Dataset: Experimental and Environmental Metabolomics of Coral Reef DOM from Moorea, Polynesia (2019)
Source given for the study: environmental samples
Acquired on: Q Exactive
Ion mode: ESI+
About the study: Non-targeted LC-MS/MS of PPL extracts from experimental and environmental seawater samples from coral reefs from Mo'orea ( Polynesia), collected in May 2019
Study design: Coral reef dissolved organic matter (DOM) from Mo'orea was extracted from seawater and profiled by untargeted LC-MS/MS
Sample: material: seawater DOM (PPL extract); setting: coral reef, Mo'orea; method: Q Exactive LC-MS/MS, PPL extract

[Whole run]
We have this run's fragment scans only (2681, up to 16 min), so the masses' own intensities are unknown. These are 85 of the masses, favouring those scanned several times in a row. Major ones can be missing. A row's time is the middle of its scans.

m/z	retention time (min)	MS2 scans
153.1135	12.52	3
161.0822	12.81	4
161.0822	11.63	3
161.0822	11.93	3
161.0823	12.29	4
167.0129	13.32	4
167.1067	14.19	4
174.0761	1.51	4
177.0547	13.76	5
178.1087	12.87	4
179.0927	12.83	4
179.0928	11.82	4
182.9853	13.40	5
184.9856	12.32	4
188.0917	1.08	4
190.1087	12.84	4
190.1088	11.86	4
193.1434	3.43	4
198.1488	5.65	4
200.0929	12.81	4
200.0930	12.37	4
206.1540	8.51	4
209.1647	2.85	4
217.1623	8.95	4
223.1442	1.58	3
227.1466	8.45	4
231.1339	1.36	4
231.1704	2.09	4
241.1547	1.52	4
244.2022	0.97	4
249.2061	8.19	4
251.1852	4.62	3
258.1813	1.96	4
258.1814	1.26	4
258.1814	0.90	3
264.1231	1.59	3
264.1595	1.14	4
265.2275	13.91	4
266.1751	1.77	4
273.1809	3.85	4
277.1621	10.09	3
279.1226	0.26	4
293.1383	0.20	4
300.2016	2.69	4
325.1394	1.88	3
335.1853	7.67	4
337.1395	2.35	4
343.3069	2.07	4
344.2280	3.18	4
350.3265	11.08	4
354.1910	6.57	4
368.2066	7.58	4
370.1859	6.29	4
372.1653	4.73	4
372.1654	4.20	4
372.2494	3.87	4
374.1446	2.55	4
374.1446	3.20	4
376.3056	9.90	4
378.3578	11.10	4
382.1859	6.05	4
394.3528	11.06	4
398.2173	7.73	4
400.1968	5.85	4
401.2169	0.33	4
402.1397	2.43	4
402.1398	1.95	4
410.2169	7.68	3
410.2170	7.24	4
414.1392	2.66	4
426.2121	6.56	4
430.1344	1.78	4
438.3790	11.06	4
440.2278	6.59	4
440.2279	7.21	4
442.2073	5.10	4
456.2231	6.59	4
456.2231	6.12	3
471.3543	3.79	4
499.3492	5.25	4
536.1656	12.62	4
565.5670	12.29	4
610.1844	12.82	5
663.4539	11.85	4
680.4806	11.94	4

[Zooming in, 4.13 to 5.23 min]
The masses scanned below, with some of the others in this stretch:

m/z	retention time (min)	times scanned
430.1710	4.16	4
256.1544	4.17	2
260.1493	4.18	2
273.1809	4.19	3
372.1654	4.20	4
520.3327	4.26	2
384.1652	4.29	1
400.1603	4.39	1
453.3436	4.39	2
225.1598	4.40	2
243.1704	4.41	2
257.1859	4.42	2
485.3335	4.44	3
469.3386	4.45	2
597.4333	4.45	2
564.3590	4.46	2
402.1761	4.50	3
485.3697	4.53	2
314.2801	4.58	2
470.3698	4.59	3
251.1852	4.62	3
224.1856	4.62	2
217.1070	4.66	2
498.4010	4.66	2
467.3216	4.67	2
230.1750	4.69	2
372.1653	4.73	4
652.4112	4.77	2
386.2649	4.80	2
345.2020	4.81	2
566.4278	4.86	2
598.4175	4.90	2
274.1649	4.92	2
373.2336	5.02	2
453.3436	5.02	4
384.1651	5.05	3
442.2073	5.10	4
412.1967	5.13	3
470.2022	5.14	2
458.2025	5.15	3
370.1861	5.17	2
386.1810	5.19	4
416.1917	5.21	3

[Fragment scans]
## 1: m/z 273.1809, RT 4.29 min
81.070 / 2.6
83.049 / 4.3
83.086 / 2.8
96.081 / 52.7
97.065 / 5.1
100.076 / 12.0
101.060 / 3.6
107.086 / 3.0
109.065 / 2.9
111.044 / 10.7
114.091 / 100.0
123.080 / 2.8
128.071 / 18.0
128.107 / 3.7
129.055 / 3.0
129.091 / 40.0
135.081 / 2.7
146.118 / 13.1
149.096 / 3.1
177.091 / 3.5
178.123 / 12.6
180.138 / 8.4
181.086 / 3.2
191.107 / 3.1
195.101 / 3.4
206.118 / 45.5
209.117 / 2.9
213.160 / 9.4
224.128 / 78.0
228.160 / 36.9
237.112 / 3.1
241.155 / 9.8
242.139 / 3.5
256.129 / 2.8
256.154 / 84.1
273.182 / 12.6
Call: Likely formula C13H24N2O4 ([M+H]+, ion C13H25N2O4+). Class: Fatty Acyls.
Structure candidates for C13H24N2O4 [M+H]+, most likely first:
19% COC(=O)CCCCCNC(=O)CCCCC(N)=O (in silico)
81% not listed
Peak assignments:
273.182 = C13H25N2O4+ precursor
256.154 = C13H22NO4+ (loss of NH3)
241.155 = C12H21N2O3+ (loss of CH4O)
228.160 = C12H22NO3+ (loss of CH3NO)
224.128 = C12H18NO3+
213.160 = C11H21N2O2+ (loss of C2H4O2)
206.118 = C12H16NO2+
180.138 = C11H18NO+ (loss of C2H7NO3)
178.123 = C11H16NO+
146.118 = C7H16NO2+ (loss of C6H9NO2)
129.091 = C7H13O2+ (loss of C6H12N2O2)
128.071 = C6H10NO2+ (loss of C7H15NO2)
114.091 = C6H12NO+ (loss of C7H13NO3)
111.044 = C6H7O2+ (loss of C7H18N2O2)
100.076 = C5H10NO+ (loss of C8H15NO3)
97.065 = C6H9O+ (loss of C7H16N2O3)
96.081 = C6H10N+ (loss of C7H15NO4)
83.049 = C5H7O+ (loss of C8H18N2O3)

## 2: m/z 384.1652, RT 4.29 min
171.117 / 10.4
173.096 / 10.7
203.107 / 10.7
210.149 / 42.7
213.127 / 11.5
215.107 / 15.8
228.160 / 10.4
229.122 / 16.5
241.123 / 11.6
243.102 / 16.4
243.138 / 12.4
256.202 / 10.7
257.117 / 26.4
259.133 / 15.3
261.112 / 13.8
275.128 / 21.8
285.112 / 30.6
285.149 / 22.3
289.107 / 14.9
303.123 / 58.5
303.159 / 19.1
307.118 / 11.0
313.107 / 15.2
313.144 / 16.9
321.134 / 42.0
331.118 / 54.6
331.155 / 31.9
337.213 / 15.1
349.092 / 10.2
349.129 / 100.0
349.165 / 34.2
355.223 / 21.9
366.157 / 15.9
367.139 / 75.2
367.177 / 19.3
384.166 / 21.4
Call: Ion formula C18H26NO8+; adduct and structure open.
Peak assignments:
384.166 = C18H26NO8+ precursor
367.139 = C18H23O8+ (loss of NH3)
349.129 = C18H21O7+ (loss of H2O + NH3)
331.118 = C18H19O6+ (loss of 2 H2O + NH3)
321.134 = C17H21O6+ (loss of CH5NO2)
313.107 = C18H17O5+
307.118 = C16H19O6+ (loss of C2H7NO2)
303.123 = C17H19O5+
289.107 = C16H17O5+
285.112 = C17H17O4+
275.128 = C16H19O4+ (loss of C2H7NO4)
261.112 = C15H17O4+ (loss of C3H9NO4)
259.133 = C16H19O3+ (loss of C2H7NO5)
257.117 = C16H17O3+
243.138 = C16H19O2+ (loss of C2H7NO6)
243.102 = C15H15O3+
241.123 = C16H17O2+
229.122 = C15H17O2+ (loss of C3H9NO6)
228.160 = C12H22NO3+ (loss of C6H4O5)
215.107 = C14H15O2+ (loss of C4H11NO6)
213.127 = C15H17O+ (loss of C3H9NO7)
210.149 = C12H20NO2+ (loss of C6H6O6)
203.107 = C13H15O2+ (loss of C5H11NO6)
173.096 = C12H13O+
171.117 = C13H15+

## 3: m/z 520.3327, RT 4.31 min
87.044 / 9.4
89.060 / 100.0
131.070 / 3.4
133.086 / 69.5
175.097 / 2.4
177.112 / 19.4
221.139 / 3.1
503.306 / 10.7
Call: Neutral formula C22H46O12 ([M+NH4]+); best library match undecaethylene glycol, SMILES OCCOCCOCCOCCOCCOCCOCCOCCOCCOCCOCCO.
Peak assignments:
503.306 = C22H47O12+ (loss of NH3)
221.139 = C10H21O5+ (piece *CCOCCOCCOCCOCCO)
177.112 = C8H17O4+ (piece *CCOCCOCCOCCO)
175.097 = C8H15O4+
133.086 = C6H13O3+ (piece *CCOCCOCCO)
131.070 = C6H11O3+
89.060 = C4H9O2+ (piece *CCOCCO)
87.044 = C4H7O2+

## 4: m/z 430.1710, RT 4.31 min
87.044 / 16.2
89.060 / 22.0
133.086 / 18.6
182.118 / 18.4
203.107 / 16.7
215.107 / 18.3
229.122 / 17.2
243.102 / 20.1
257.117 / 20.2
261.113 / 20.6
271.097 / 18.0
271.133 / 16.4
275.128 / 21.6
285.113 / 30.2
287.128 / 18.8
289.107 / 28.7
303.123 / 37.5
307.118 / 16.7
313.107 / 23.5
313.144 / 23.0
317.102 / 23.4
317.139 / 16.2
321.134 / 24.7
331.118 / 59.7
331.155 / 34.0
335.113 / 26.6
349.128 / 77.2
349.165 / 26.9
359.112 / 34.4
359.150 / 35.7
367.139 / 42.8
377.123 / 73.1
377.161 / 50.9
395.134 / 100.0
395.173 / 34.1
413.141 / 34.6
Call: Likely formula C19H24O10 ([M+NH4]+, ion C19H28NO10+).
Peak assignments:
395.134 = C19H23O9+ (loss of H2O + NH3)
377.123 = C19H21O8+ (loss of 2 H2O + NH3)
367.139 = C18H23O8+ (loss of CH5NO2)
359.112 = C19H19O7+
349.128 = C18H21O7+
335.113 = C17H19O7+
331.118 = C18H19O6+
321.134 = C17H21O6+ (loss of C2H7NO4)
317.139 = C18H21O5+
317.102 = C17H17O6+
313.107 = C18H17O5+
307.118 = C16H19O6+ (loss of C3H9NO4)
303.123 = C17H19O5+
289.107 = C16H17O5+
287.128 = C17H19O4+
285.113 = C17H17O4+
275.128 = C16H19O4+ (loss of C3H9NO6)
271.133 = C17H19O3+
271.097 = C16H15O4+
261.113 = C15H17O4+ (loss of C4H11NO6)
257.117 = C16H17O3+
229.122 = C15H17O2+
215.107 = C14H15O2+
203.107 = C13H15O2+
182.118 = C10H16NO2+
133.086 = C6H13O3+
89.060 = C4H9O2+
87.044 = C4H7O2+

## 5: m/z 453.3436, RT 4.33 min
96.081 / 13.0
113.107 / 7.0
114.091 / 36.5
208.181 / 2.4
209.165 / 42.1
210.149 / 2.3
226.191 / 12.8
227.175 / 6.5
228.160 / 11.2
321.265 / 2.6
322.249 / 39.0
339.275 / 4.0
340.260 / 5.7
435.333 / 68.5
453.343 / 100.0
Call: Ion formula C24H45N4O4+; adduct and structure open. Class: Lactams.
Peak assignments:
453.343 = C24H45N4O4+ precursor
435.333 = C24H43N4O3+ (loss of H2O)
340.260 = C18H34N3O3+ (loss of C6H11NO)
339.275 = C18H35N4O2+ (loss of C6H10O2)
322.249 = C18H32N3O2+ (loss of C6H13NO2)
228.160 = C12H22NO3+
227.175 = C12H23N2O2+
226.191 = C12H24N3O+
209.165 = C12H21N2O+
114.091 = C6H12NO+
113.107 = C6H13N2+
96.081 = C6H10N+

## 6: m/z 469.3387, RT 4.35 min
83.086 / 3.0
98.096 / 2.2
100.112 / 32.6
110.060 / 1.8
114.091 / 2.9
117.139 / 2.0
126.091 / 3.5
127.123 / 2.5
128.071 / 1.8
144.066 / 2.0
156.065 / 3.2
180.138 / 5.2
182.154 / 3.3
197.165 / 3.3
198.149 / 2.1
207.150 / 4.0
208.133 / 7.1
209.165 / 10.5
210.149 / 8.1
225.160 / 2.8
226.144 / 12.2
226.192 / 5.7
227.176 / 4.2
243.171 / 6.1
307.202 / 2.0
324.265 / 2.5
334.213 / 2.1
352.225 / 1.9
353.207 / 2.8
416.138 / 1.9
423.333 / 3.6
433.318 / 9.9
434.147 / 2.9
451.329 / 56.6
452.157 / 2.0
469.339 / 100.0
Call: Likely formula C24H44N4O5 ([M+H]+, ion C24H45N4O5+). Class: Lactams.
Peak assignments:
469.339 = C24H45N4O5+ precursor
451.329 = C24H43N4O4+ (loss of H2O)
433.318 = C24H41N4O3+ (loss of 2 H2O)
423.333 = C23H43N4O3+ (loss of CH2O2)
353.207 = C18H29N2O5+ (loss of C6H16N2)
324.265 = C18H34N3O2+ (loss of C6H11NO3)
243.171 = C12H23N2O3+
227.176 = C12H23N2O2+
226.192 = C12H24N3O+
226.144 = C12H20NO3+
225.160 = C12H21N2O2+
210.149 = C12H20NO2+
209.165 = C12H21N2O+
208.133 = C12H18NO2+
207.150 = C12H19N2O+
197.165 = C11H21N2O+
182.154 = C11H20NO+
180.138 = C11H18NO+
156.065 = C7H10NO3+
127.123 = C7H15N2+
126.091 = C7H12NO+
114.091 = C6H12NO+
100.112 = C6H14N+
83.086 = C6H11+

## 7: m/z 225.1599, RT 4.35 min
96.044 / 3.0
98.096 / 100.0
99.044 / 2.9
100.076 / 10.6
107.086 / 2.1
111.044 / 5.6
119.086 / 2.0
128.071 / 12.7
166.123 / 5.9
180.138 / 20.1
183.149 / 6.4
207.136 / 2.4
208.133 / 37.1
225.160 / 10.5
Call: Ion formula C12H21N2O2+; adduct and structure open.
Peak assignments:
225.160 = C12H21N2O2+ precursor
208.133 = C12H18NO2+ (loss of NH3)
183.149 = C10H19N2O+ (loss of C2H2O)
180.138 = C11H18NO+ (loss of CH3NO)
166.123 = C10H16NO+ (loss of C2H5NO)
128.071 = C6H10NO2+ (loss of C6H11N)
111.044 = C6H7O2+ (loss of C6H14N2)
100.076 = C5H10NO+ (loss of C7H11NO)
98.096 = C6H12N+ (loss of C6H9NO2)

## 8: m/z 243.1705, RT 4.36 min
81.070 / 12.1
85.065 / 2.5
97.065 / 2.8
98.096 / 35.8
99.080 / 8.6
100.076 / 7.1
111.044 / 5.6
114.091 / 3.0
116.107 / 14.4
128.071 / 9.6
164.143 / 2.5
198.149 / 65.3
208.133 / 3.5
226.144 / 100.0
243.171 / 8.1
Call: Ion formula C12H23N2O3+; adduct and structure open.
Structure candidates for C12H22N2O3 [M+H]+, most likely first:
11% NC(=O)CCCCC(=O)NCCCCCC=O (in silico)
89% not listed
Peak assignments:
243.171 = C12H23N2O3+ precursor
226.144 = C12H20NO3+ (loss of NH3)
198.149 = C11H20NO2+ (loss of CH3NO)
128.071 = C6H10NO2+ (loss of C6H13NO)
116.107 = C6H14NO+ (loss of C6H9NO2)
111.044 = C6H7O2+ (loss of C6H16N2O)
100.076 = C5H10NO+ (loss of C7H13NO2)
99.080 = C6H11O+ (loss of C6H12N2O2)
98.096 = C6H12N+ (loss of C6H11NO3)
81.070 = C6H9+ (loss of C6H14N2O3)

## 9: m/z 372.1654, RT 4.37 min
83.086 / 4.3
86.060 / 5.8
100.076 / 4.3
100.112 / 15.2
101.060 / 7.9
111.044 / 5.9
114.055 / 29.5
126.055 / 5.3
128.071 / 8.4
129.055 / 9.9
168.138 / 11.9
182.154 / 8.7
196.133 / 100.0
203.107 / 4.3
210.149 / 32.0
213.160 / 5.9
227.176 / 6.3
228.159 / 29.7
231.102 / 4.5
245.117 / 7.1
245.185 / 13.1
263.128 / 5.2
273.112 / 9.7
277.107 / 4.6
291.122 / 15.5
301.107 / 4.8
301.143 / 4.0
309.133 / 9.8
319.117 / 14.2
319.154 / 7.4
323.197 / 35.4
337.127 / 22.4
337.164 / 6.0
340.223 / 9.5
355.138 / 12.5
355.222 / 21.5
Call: Ion formula C17H26NO8+; adduct and structure open.
Peak assignments:
355.138 = C17H23O8+ (loss of NH3)
337.127 = C17H21O7+ (loss of H2O + NH3)
319.117 = C17H19O6+ (loss of 2 H2O + NH3)
309.133 = C16H21O6+ (loss of CH5NO2)
301.107 = C17H17O5+
291.122 = C16H19O5+
277.107 = C15H17O5+
273.112 = C16H17O4+
263.128 = C15H19O4+ (loss of C2H7NO4)
245.117 = C15H17O3+
231.102 = C14H15O3+
228.159 = C12H22NO3+ (loss of C5H4O5)
210.149 = C12H20NO2+ (loss of C5H6O6)
203.107 = C13H15O2+ (loss of C4H11NO6)
196.133 = C11H18NO2+ (loss of C6H8O6)
182.154 = C11H20NO+ (loss of C6H6O7)
168.138 = C10H18NO+
129.055 = C6H9O3+
111.044 = C6H7O2+
101.060 = C5H9O2+
83.086 = C6H11+

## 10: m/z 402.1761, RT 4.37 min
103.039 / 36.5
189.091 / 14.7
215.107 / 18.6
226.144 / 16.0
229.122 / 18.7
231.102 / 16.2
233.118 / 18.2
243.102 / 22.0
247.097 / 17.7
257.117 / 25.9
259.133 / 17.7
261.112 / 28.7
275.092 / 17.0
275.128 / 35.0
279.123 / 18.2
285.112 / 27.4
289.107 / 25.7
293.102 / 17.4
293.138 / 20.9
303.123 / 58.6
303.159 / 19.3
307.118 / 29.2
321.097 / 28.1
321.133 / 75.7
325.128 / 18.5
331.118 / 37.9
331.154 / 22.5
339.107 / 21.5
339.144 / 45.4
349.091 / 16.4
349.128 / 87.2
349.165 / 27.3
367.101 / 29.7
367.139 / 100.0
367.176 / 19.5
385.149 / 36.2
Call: Likely formula C18H24O9 ([M+NH4]+, ion C18H28NO9+).
Peak assignments:
385.149 = C18H25O9+ (loss of NH3)
367.139 = C18H23O8+ (loss of H2O + NH3)
349.128 = C18H21O7+ (loss of 2 H2O + NH3)
339.144 = C17H23O7+ (loss of CH5NO2)
339.107 = C16H19O8+
331.118 = C18H19O6+
325.128 = C16H21O7+ (loss of C2H7NO2)
321.133 = C17H21O6+
321.097 = C16H17O7+
307.118 = C16H19O6+
303.123 = C17H19O5+
293.138 = C16H21O5+ (loss of C2H7NO4)
293.102 = C15H17O6+
289.107 = C16H17O5+
285.112 = C17H17O4+
279.123 = C15H19O5+ (loss of C3H9NO4)
275.128 = C16H19O4+
275.092 = C15H15O5+
261.112 = C15H17O4+
259.133 = C16H19O3+
257.117 = C16H17O3+
243.102 = C15H15O3+
233.118 = C14H17O3+ (loss of C4H11NO6)
229.122 = C15H17O2+
226.144 = C12H20NO3+ (loss of C6H8O6)
215.107 = C14H15O2+
189.091 = C12H13O2+
103.039 = C4H7O3+

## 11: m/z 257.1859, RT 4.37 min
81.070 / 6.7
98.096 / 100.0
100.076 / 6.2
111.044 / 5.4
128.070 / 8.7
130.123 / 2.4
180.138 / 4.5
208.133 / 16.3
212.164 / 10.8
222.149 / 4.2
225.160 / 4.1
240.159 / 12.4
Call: Likely formula C13H24N2O3 ([M+H]+, ion C13H25N2O3+).
Peak assignments:
240.159 = C13H22NO3+ (loss of NH3)
225.160 = C12H21N2O2+ (loss of CH4O)
222.149 = C13H20NO2+ (loss of H2O + NH3)
212.164 = C12H22NO2+ (loss of CH3NO)
208.133 = C12H18NO2+
180.138 = C11H18NO+ (loss of C2H7NO2)
128.070 = C6H10NO2+ (loss of C7H15NO)
111.044 = C6H7O2+ (loss of C7H18N2O)
100.076 = C5H10NO+ (loss of C8H15NO2)
98.096 = C6H12N+ (loss of C7H13NO3)
81.070 = C6H9+ (loss of C7H16N2O3)

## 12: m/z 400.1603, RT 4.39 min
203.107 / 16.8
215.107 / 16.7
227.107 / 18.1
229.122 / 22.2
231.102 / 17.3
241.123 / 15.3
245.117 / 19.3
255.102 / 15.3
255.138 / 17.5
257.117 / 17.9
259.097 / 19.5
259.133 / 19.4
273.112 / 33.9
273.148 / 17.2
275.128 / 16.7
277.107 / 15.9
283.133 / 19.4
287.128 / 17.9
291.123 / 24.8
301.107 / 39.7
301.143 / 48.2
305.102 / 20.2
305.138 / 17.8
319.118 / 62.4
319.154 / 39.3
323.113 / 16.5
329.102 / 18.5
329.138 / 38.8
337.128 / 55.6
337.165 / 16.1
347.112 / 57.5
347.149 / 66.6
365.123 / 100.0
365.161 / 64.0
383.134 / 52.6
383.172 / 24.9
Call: Likely formula C18H22O9 ([M+NH4]+, ion C18H26NO9+).
Peak assignments:
383.134 = C18H23O9+ (loss of NH3)
365.123 = C18H21O8+ (loss of H2O + NH3)
347.112 = C18H19O7+ (loss of 2 H2O + NH3)
337.128 = C17H21O7+ (loss of CH5NO2)
329.102 = C18H17O6+
323.113 = C16H19O7+ (loss of C2H7NO2)
319.118 = C17H19O6+
305.138 = C17H21O5+ (loss of CH5NO4)
305.102 = C16H17O6+
301.107 = C17H17O5+
291.123 = C16H19O5+ (loss of C2H7NO4)
287.128 = C17H19O4+
277.107 = C15H17O5+ (loss of C3H9NO4)
275.128 = C16H19O4+ (loss of C2H7NO5)
273.148 = C17H21O3+ (loss of CH5NO6)
273.112 = C16H17O4+
259.133 = C16H19O3+ (loss of C2H7NO6)
259.097 = C15H15O4+
257.117 = C16H17O3+
255.138 = C17H19O2+
255.102 = C16H15O3+
245.117 = C15H17O3+ (loss of C3H9NO6)
241.123 = C16H17O2+
231.102 = C14H15O3+ (loss of C4H11NO6)
229.122 = C15H17O2+ (loss of C3H9NO7)
227.107 = C15H15O2+
215.107 = C14H15O2+ (loss of C4H11NO7)
203.107 = C13H15O2+ (loss of C5H11NO7)

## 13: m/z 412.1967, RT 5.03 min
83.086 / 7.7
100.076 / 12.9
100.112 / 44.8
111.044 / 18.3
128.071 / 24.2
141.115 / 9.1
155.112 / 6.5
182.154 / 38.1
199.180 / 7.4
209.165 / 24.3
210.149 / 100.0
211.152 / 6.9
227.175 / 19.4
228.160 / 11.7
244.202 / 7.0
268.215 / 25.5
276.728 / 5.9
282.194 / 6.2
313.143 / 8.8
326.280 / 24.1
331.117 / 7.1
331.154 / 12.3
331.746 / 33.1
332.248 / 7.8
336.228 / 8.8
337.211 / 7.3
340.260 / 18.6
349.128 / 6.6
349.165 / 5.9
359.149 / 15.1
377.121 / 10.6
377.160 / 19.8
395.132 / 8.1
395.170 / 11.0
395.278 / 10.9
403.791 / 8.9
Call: Ion formula C20H30NO8+; adduct and structure open.
Peak assignments:
395.170 = C20H27O8+ (loss of NH3)
377.160 = C20H25O7+ (loss of H2O + NH3)
359.149 = C20H23O6+ (loss of 2 H2O + NH3)
349.165 = C19H25O6+ (loss of CH5NO2)
349.128 = C18H21O7+
331.154 = C19H23O5+
331.117 = C18H19O6+
313.143 = C19H21O4+
228.160 = C12H22NO3+ (loss of C8H8O5)
210.149 = C12H20NO2+
182.154 = C11H20NO+
111.044 = C6H7O2+
83.086 = C6H11+

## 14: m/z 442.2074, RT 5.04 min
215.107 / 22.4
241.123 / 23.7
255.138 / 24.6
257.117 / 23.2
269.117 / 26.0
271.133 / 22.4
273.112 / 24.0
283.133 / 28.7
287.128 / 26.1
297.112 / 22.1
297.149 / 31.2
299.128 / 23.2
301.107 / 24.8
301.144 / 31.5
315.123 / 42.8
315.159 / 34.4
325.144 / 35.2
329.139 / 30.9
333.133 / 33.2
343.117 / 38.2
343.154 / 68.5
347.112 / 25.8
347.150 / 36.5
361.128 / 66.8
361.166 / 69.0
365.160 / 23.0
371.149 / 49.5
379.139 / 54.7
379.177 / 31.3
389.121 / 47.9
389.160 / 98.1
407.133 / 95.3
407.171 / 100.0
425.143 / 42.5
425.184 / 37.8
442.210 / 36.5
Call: Likely formula C21H28O9 ([M+NH4]+, ion C21H32NO9+).
Peak assignments:
442.210 = C21H32NO9+ precursor
407.171 = C21H27O8+ (loss of H2O + NH3)
389.160 = C21H25O7+ (loss of 2 H2O + NH3)
379.139 = C19H23O8+
371.149 = C21H23O6+
365.160 = C19H25O7+ (loss of C2H7NO2)
361.166 = C20H25O6+
361.128 = C19H21O7+
347.150 = C19H23O6+
347.112 = C18H19O7+
343.154 = C20H23O5+
343.117 = C19H19O6+
333.133 = C18H21O6+
329.139 = C19H21O5+
325.144 = C20H21O4+
315.159 = C19H23O4+
315.123 = C18H19O5+
301.144 = C18H21O4+
299.128 = C18H19O4+
297.149 = C19H21O3+
297.112 = C18H17O4+
283.133 = C18H19O3+
241.123 = C16H17O2+
215.107 = C14H15O2+

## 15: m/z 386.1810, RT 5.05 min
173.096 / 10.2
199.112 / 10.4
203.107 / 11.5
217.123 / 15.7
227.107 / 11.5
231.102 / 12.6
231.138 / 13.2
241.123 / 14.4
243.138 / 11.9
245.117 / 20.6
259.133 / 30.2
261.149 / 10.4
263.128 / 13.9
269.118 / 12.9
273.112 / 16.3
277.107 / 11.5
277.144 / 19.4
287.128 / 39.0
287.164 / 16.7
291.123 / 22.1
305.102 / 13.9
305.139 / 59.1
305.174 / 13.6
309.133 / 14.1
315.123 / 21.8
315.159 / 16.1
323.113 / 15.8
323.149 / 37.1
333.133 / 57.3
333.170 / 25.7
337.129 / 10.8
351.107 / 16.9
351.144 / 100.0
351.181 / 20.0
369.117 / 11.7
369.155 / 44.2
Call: Likely formula C18H24O8 ([M+NH4]+, ion C18H28NO8+).
Peak assignments:
369.155 = C18H25O8+ (loss of NH3)
351.144 = C18H23O7+ (loss of H2O + NH3)
337.129 = C17H21O7+
333.133 = C18H21O6+ (loss of 2 H2O + NH3)
323.149 = C17H23O6+ (loss of CH5NO2)
323.113 = C16H19O7+
315.123 = C18H19O5+
309.133 = C16H21O6+ (loss of C2H7NO2)
305.139 = C17H21O5+
305.102 = C16H17O6+
291.123 = C16H19O5+
287.128 = C17H19O4+
277.144 = C16H21O4+ (loss of C2H7NO4)
277.107 = C15H17O5+
273.112 = C16H17O4+
269.118 = C17H17O3+
263.128 = C15H19O4+ (loss of C3H9NO4)
261.149 = C16H21O3+ (loss of C2H7NO5)
259.133 = C16H19O3+
245.117 = C15H17O3+
243.138 = C16H19O2+
241.123 = C16H17O2+
231.138 = C15H19O2+ (loss of C3H9NO6)
227.107 = C15H15O2+
217.123 = C14H17O2+ (loss of C4H11NO6)
203.107 = C13H15O2+ (loss of C5H13NO6)
199.112 = C14H15O+
173.096 = C12H13O+

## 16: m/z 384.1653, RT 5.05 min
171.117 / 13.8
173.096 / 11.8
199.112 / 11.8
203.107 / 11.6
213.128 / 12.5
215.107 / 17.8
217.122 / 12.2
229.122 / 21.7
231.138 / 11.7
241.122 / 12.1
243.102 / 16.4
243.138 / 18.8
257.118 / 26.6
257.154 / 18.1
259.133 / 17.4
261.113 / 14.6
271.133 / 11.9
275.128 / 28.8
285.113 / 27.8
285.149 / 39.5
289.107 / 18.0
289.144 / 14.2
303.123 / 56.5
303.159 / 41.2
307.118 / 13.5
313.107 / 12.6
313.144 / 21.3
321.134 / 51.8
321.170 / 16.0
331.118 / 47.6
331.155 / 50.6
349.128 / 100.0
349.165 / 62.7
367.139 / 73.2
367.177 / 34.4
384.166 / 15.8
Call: Likely formula C18H22O8 ([M+NH4]+, ion C18H26NO8+).
Peak assignments:
384.166 = C18H26NO8+ precursor
367.139 = C18H23O8+ (loss of NH3)
349.128 = C18H21O7+ (loss of H2O + NH3)
331.118 = C18H19O6+ (loss of 2 H2O + NH3)
321.134 = C17H21O6+ (loss of CH5NO2)
313.107 = C18H17O5+
307.118 = C16H19O6+ (loss of C2H7NO2)
303.123 = C17H19O5+
289.144 = C17H21O4+ (loss of CH5NO4)
289.107 = C16H17O5+
285.113 = C17H17O4+
275.128 = C16H19O4+ (loss of C2H7NO4)
271.133 = C17H19O3+
261.113 = C15H17O4+ (loss of C3H9NO4)
259.133 = C16H19O3+ (loss of C2H7NO5)
257.154 = C17H21O2+ (loss of CH5NO6)
257.118 = C16H17O3+
243.138 = C16H19O2+ (loss of C2H7NO6)
243.102 = C15H15O3+
241.122 = C16H17O2+
231.138 = C15H19O2+ (loss of C3H7NO6)
229.122 = C15H17O2+ (loss of C3H9NO6)
217.122 = C14H17O2+ (loss of C4H9NO6)
215.107 = C14H15O2+ (loss of C4H11NO6)
213.128 = C15H17O+ (loss of C3H9NO7)
203.107 = C13H15O2+ (loss of C5H11NO6)
199.112 = C14H15O+ (loss of C4H11NO7)
173.096 = C12H13O+
171.117 = C13H15+

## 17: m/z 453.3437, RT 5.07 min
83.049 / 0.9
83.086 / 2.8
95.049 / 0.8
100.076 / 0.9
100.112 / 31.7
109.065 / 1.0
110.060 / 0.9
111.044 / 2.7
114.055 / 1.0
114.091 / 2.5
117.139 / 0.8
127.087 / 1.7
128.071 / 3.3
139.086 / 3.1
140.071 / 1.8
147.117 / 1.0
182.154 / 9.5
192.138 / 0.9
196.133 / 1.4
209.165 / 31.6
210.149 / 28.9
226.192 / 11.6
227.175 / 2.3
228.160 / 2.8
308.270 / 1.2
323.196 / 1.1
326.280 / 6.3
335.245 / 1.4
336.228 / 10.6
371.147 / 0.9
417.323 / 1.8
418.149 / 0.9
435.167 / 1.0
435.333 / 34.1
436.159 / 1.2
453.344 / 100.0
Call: Ion formula C24H45N4O4+; adduct and structure open. Class: Lactams.
Peak assignments:
453.344 = C24H45N4O4+ precursor
435.333 = C24H43N4O3+ (loss of H2O)
417.323 = C24H41N4O2+ (loss of 2 H2O)
336.228 = C18H30N3O3+ (loss of C6H15NO)
335.245 = C18H31N4O2+ (loss of C6H14O2)
326.280 = C18H36N3O2+ (loss of C6H9NO2)
228.160 = C12H22NO3+
227.175 = C12H23N2O2+
226.192 = C12H24N3O+
210.149 = C12H20NO2+
209.165 = C12H21N2O+
196.133 = C11H18NO2+
182.154 = C11H20NO+
140.071 = C7H10NO2+
139.086 = C7H11N2O+
128.071 = C6H10NO2+
127.087 = C6H11N2O+
114.091 = C6H12NO+
111.044 = C6H7O2+
100.112 = C6H14N+
83.086 = C6H11+

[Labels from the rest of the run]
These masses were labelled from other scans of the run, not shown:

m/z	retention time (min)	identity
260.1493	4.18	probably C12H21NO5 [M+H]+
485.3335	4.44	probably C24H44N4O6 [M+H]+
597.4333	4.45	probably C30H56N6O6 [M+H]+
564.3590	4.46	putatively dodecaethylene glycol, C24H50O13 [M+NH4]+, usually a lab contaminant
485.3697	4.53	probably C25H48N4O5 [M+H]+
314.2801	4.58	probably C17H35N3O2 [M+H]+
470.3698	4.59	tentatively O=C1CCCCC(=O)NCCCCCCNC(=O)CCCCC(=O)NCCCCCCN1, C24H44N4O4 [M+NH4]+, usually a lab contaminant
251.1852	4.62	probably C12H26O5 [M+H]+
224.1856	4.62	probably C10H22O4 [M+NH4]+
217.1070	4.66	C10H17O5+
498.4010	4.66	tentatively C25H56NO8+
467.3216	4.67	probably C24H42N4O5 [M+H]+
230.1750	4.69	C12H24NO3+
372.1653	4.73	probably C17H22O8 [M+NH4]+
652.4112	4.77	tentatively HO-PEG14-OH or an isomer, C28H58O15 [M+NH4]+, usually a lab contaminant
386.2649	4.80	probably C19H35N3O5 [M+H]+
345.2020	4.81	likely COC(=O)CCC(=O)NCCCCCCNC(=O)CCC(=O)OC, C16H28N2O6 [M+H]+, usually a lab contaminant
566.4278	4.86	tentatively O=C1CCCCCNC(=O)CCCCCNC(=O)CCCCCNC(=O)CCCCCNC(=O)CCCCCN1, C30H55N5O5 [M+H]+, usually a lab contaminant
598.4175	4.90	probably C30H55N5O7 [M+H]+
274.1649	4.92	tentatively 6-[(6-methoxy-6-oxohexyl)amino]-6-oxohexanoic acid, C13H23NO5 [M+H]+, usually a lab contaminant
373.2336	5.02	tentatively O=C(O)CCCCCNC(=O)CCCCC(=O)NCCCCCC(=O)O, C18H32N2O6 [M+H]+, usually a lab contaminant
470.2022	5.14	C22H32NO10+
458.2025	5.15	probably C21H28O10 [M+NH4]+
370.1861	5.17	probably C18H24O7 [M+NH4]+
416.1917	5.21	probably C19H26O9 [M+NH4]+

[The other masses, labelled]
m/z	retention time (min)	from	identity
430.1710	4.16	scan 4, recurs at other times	probably C19H24O10 [M+NH4]+ (perhaps background, or a peak's tail)
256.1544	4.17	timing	probably [M+H-NH3]+ of the molecule that gives 273.1809 (C13H24N2O4)
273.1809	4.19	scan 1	probably C13H24N2O4 [M+H]+
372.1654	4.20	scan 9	C17H26NO8+
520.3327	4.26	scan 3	putatively undecaethylene glycol, C22H46O12 [M+NH4]+, usually a lab contaminant
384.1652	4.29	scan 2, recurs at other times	C18H26NO8+ (perhaps background, or a peak's tail)
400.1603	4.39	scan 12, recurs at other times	probably C18H22O9 [M+NH4]+ (perhaps background, or a peak's tail)
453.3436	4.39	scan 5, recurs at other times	C24H45N4O4+ (perhaps background, or a peak's tail)
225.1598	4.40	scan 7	C12H21N2O2+
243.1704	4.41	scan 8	C12H23N2O3+
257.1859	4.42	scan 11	probably C13H24N2O3 [M+H]+
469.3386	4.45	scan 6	probably C24H44N4O5 [M+H]+
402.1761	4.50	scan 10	probably C18H24O9 [M+NH4]+
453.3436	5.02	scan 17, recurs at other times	C24H45N4O4+ (perhaps background, or a peak's tail)
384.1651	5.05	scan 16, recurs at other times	probably C18H22O8 [M+NH4]+ (perhaps background, or a peak's tail)
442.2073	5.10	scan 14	probably C21H28O9 [M+NH4]+
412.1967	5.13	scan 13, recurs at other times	C20H30NO8+ (perhaps background, or a peak's tail)
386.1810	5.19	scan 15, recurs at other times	probably C18H24O8 [M+NH4]+ (perhaps background, or a peak's tail)

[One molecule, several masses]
- At 4.19 min, 2 masses probably come from one molecule, C13H24N2O4: 273.1809 [M+H]+ and 256.1544 [M+H-NH3]+.